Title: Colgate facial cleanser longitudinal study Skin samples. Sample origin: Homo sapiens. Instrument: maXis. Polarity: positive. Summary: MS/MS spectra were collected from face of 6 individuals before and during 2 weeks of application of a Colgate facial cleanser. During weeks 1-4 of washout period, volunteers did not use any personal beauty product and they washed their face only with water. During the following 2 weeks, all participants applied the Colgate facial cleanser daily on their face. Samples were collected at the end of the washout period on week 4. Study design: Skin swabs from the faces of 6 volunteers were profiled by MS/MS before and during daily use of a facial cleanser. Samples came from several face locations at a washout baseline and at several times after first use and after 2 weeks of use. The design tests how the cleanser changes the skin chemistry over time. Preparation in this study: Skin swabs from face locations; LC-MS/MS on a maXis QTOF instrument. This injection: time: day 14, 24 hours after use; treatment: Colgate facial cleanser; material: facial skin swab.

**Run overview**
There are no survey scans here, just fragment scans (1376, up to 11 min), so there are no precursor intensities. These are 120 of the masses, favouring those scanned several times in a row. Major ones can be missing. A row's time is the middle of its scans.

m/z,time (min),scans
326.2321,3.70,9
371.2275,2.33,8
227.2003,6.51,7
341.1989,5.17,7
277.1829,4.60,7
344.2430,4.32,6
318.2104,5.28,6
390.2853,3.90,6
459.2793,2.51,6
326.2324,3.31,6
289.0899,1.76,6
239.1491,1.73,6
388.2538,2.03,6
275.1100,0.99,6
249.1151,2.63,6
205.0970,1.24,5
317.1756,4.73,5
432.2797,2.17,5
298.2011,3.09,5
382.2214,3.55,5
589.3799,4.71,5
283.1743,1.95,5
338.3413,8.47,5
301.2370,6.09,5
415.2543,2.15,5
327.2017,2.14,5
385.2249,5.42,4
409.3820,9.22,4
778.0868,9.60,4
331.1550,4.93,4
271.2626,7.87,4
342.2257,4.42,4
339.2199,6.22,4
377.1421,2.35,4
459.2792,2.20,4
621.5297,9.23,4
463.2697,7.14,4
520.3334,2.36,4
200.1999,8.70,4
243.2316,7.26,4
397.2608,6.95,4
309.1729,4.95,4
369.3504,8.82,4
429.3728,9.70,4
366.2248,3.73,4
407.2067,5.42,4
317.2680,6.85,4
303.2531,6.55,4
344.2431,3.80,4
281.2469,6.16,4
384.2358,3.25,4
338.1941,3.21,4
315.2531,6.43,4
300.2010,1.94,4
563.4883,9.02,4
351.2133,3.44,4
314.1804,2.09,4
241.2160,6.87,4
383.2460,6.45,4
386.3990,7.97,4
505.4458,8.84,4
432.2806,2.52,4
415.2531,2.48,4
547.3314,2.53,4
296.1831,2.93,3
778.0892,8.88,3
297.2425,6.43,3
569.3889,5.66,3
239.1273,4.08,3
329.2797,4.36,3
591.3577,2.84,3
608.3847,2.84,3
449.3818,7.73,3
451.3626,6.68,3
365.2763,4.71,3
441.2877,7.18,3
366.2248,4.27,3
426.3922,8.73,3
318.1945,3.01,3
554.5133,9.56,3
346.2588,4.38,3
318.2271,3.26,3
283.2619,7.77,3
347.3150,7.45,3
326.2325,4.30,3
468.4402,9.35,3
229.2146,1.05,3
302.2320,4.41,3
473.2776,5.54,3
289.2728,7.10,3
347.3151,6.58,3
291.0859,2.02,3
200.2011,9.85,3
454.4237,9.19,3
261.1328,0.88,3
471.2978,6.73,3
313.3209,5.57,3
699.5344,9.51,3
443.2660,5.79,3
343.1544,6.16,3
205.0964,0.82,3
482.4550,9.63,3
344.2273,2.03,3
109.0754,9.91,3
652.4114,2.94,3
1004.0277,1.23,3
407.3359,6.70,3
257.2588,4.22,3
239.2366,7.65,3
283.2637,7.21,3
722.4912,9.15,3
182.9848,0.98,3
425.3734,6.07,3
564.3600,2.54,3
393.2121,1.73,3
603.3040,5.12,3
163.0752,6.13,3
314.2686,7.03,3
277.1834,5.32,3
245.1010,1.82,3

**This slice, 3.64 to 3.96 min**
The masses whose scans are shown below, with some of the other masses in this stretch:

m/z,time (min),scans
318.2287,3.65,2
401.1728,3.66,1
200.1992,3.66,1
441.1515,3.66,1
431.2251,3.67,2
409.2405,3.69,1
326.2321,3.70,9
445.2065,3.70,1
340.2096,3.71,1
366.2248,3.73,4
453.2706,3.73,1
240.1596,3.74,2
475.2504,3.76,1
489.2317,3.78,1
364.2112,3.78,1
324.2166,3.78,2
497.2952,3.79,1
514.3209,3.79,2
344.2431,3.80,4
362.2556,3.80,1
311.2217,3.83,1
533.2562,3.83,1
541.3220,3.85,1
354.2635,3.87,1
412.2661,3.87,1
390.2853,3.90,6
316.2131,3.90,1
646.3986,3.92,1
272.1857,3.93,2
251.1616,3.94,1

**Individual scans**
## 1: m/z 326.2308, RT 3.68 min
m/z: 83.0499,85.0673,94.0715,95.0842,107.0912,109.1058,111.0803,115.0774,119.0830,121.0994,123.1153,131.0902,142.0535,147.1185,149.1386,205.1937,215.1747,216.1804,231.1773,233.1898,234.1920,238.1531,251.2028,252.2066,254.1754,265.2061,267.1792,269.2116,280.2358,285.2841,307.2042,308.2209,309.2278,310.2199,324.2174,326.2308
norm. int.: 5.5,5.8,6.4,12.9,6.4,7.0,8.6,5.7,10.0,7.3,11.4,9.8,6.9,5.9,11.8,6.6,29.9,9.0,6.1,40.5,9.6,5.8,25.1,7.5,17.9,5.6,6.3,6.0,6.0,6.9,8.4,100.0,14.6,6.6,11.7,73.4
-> Ion formula probably C18H32NO4+. Confidence 0.84.
Peaks: 326.2308 C18H32NO4+ (precursor); 308.2209 C18H30NO3+ loss of H2O; 269.2116 C16H29O3+ loss of C2H3NO; 254.1754 C14H24NO3+ loss of C4H8O; 251.2028 C16H27O2+ loss of C2H5NO2; 233.1898 C16H25O+ loss of C2H7NO3; 205.1937 C15H25+; 111.0803 C7H11O+; 83.0499 C5H7O+

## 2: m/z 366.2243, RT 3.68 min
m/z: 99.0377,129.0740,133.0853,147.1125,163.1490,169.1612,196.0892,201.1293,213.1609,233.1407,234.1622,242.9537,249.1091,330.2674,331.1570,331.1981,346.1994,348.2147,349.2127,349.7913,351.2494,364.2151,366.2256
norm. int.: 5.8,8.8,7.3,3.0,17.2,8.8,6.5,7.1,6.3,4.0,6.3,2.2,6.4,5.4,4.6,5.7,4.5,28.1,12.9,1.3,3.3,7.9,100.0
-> Ion formula probably C20H32NO5+. This scan alone may not settle the call.

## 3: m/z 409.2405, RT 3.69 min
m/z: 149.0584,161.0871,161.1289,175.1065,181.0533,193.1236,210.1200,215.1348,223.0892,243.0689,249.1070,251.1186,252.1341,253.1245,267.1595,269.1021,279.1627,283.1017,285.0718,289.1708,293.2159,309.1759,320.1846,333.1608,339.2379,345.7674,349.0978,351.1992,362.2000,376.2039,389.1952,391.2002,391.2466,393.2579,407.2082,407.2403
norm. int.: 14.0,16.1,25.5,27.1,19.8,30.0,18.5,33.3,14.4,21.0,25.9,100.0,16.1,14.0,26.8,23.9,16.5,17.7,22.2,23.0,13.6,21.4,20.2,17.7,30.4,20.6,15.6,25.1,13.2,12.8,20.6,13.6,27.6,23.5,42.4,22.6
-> Ion formula probably C19H37O9+. This scan alone may not settle the call. Much of the strong signal is not assigned to this ion.

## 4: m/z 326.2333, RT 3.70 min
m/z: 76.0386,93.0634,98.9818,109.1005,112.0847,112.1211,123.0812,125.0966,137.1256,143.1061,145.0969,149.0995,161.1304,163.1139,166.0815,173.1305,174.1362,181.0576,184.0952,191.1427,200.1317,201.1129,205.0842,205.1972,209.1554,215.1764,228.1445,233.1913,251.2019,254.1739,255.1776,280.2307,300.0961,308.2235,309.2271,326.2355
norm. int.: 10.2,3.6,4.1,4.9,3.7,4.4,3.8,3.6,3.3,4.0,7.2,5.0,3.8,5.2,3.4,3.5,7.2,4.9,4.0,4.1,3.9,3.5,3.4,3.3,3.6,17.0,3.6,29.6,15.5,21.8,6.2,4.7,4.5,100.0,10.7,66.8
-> Ion formula C18H32NO4+; adduct and structure open. Confidence 0.98.
Peaks: 326.2355 C18H32NO4+ (precursor); 308.2235 C18H30NO3+ loss of H2O; 254.1739 C14H24NO3+ loss of C4H8O; 251.2019 C16H27O2+ loss of C2H5NO2; 233.1913 C16H25O+ loss of C2H7NO3; 191.1427 C13H19O+; 109.1005 C8H13+; 76.0386 C2H6NO2+

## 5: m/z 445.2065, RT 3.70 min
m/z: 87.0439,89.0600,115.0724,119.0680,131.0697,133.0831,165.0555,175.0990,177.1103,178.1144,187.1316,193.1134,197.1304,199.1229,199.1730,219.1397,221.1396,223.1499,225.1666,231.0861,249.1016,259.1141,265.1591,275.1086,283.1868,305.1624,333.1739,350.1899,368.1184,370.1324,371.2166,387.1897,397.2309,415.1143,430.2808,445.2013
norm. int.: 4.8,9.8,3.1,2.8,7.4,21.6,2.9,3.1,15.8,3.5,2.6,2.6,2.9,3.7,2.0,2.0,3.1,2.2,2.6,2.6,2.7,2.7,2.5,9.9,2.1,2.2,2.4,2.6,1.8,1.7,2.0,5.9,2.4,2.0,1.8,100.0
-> Low-mass fragments fit 89.0600 C4H9O2+, 87.0439 C4H7O2+. Possible markers: 89.0600 (polyethylene glycol unit). No formula scored well. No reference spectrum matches.

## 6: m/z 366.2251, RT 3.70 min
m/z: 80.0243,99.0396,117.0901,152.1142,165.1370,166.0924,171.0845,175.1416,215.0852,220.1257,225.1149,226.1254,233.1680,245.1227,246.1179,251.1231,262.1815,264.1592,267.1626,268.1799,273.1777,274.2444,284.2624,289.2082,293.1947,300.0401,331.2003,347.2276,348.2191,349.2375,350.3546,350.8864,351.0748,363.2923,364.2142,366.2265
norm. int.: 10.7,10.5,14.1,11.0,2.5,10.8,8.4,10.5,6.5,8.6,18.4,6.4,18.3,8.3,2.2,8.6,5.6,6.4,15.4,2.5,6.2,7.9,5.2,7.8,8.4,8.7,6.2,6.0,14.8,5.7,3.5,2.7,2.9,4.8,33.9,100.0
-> Ion formula probably C20H32NO5+. This scan alone may not settle the call.

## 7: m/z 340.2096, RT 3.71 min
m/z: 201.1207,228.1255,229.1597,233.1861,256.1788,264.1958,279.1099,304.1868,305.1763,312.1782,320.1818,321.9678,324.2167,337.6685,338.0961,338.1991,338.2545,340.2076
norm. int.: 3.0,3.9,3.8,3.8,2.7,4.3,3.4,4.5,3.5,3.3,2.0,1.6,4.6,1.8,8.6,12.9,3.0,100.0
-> Ion formula probably C16H31NNaO5+. Another ion of the same compound would help confirm this.

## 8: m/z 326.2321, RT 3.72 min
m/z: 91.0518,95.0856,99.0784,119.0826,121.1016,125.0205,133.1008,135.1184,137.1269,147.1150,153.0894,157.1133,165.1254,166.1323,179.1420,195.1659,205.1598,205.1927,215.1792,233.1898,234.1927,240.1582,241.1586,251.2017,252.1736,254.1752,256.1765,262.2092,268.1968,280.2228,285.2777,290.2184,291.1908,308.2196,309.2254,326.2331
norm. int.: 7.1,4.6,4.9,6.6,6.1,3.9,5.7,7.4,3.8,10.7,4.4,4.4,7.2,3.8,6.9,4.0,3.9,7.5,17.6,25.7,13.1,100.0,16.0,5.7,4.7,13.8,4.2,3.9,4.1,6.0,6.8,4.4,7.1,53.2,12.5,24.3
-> Likely formula C18H31NO4 ([M+H]+, ion C18H32NO4+). Confidence 0.83. Likely class: Carboxylic acids and derivatives.
Peaks: 326.2331 C18H32NO4+ (precursor); 254.1752 C14H24NO3+ loss of C4H8O; 251.2017 C16H27O2+ loss of C2H5NO2; 240.1582 C13H22NO3+ loss of C5H10O; 233.1898 C16H25O+ loss of C2H7NO3; 215.1792 C16H23+; 179.1420 C12H19O+; 135.1184 C10H15+; 133.1008 C10H13+; 121.1016 C9H13+; 95.0856 C7H11+

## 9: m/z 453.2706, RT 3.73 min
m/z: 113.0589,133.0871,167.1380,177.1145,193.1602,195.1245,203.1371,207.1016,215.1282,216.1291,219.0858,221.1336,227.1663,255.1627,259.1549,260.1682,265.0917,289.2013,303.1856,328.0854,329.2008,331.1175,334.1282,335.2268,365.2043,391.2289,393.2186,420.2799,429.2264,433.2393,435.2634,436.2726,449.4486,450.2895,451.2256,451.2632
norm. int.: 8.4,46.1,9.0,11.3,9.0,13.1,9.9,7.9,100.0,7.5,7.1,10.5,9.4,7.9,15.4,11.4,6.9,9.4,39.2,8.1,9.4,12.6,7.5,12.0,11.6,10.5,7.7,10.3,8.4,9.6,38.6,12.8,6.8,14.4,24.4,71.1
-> Ion formula probably C21H41O10+. This scan alone may not settle the call.

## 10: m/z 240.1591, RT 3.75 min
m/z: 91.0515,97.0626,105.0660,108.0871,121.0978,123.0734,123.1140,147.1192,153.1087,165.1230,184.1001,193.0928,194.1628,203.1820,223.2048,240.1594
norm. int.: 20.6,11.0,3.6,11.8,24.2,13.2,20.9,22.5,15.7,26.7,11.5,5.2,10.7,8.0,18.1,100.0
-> Ion formula probably C13H22NO3+. This scan alone may not settle the call. Much of the strong signal is not assigned to this ion.

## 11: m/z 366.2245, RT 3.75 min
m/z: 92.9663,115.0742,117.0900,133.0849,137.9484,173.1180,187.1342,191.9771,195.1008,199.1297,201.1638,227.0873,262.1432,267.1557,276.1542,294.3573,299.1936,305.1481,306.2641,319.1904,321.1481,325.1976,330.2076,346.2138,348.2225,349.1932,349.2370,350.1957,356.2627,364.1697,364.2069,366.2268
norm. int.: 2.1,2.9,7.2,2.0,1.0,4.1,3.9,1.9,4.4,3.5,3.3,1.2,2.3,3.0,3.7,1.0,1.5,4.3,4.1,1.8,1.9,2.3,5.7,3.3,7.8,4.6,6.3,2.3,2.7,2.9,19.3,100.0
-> Ion formula probably C20H32NO5+. This scan alone may not settle the call.

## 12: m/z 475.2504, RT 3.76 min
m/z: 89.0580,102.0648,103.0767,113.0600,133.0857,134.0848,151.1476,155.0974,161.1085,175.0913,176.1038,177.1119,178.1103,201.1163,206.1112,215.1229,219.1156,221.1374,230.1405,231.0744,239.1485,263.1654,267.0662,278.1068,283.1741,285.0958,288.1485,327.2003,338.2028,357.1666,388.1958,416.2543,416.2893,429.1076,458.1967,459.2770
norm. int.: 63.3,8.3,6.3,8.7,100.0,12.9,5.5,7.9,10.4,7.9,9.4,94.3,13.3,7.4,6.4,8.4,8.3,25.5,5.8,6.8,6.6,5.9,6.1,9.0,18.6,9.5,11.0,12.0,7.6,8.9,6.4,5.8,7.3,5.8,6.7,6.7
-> Ion formula probably C21H40NaO10+. Another ion of the same compound would help confirm this. Confidence 0.73.
Peaks: 327.2003 C14H31O8+; 285.0958 C11H18NaO7+; 283.1741 C12H27O7+; 239.1485 C10H23O6+; 221.1374 C10H21O5+; 177.1119 C8H17O4+; 151.1476 C11H19+; 133.0857 C6H13O3+; 113.0600 C6H9O2+; 103.0767 C5H11O2+

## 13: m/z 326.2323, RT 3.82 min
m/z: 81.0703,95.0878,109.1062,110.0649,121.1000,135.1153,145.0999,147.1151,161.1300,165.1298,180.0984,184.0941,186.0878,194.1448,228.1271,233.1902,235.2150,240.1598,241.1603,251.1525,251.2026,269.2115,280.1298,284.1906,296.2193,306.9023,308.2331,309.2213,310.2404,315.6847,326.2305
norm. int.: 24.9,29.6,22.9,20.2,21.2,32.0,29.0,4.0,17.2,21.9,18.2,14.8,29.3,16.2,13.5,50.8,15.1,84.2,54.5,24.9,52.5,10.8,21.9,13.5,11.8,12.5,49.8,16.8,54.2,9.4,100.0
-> Ion formula C18H32NO4+; adduct and structure open.

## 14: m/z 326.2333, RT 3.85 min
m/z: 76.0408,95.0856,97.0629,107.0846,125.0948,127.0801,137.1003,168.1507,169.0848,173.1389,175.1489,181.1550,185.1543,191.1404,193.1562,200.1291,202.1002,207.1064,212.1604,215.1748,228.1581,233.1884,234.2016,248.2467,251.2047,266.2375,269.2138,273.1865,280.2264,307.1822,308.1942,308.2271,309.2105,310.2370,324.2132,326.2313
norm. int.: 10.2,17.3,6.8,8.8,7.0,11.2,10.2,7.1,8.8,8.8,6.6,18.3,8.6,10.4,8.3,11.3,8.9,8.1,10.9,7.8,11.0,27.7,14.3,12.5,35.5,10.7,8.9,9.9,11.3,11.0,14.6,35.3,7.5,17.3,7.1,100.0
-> Ion formula probably C18H32NO4+.

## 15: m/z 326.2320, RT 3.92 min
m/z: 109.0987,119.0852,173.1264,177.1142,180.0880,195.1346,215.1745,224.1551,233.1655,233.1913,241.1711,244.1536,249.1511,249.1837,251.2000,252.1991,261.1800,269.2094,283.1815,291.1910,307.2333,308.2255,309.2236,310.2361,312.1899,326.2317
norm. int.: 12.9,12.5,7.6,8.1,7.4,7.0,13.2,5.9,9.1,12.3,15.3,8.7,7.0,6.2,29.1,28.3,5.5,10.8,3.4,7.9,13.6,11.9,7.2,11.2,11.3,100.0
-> Ion formula C18H32NO4+; adduct and structure open.

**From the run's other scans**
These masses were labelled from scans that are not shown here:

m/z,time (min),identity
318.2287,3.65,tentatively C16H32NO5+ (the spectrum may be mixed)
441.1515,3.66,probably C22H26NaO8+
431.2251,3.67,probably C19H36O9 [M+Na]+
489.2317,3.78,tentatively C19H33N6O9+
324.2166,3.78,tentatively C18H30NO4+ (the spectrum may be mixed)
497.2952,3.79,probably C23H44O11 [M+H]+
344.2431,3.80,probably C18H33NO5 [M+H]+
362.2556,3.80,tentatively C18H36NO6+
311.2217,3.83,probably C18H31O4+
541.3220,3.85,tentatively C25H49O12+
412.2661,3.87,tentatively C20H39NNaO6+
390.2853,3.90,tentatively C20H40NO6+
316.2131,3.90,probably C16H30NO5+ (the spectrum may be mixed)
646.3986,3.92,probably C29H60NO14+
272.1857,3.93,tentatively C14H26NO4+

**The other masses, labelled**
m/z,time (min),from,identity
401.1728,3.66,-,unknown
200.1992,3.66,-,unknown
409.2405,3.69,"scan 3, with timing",probably [M+H]+ of the molecule that gives 431.2251 (C19H36O9)
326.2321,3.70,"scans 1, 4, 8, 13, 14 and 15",probably C18H31NO4 [M+H]+
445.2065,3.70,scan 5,unknown
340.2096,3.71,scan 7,"tentatively C16H31NNaO5+, in a PEG-type series, so probably a contaminant"
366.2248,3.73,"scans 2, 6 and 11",tentatively C20H32NO5+
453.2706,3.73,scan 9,tentatively C21H41O10+
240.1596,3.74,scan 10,tentatively C13H22NO3+ (the spectrum may be mixed)
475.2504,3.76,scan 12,tentatively C21H40NaO10+
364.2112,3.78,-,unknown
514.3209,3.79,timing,probably [M+NH4]+ of the molecule that gives 497.2952 (C23H44O11)
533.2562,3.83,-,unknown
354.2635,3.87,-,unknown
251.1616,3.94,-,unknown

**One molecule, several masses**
- At 3.67 min, 2 masses probably come from one molecule, C19H36O9: 431.2251 [M+Na]+ and 409.2405 [M+H]+.
- At 3.79 min, 2 masses probably come from one molecule, C23H44O11: 497.2952 [M+H]+ and 514.3209 [M+NH4]+.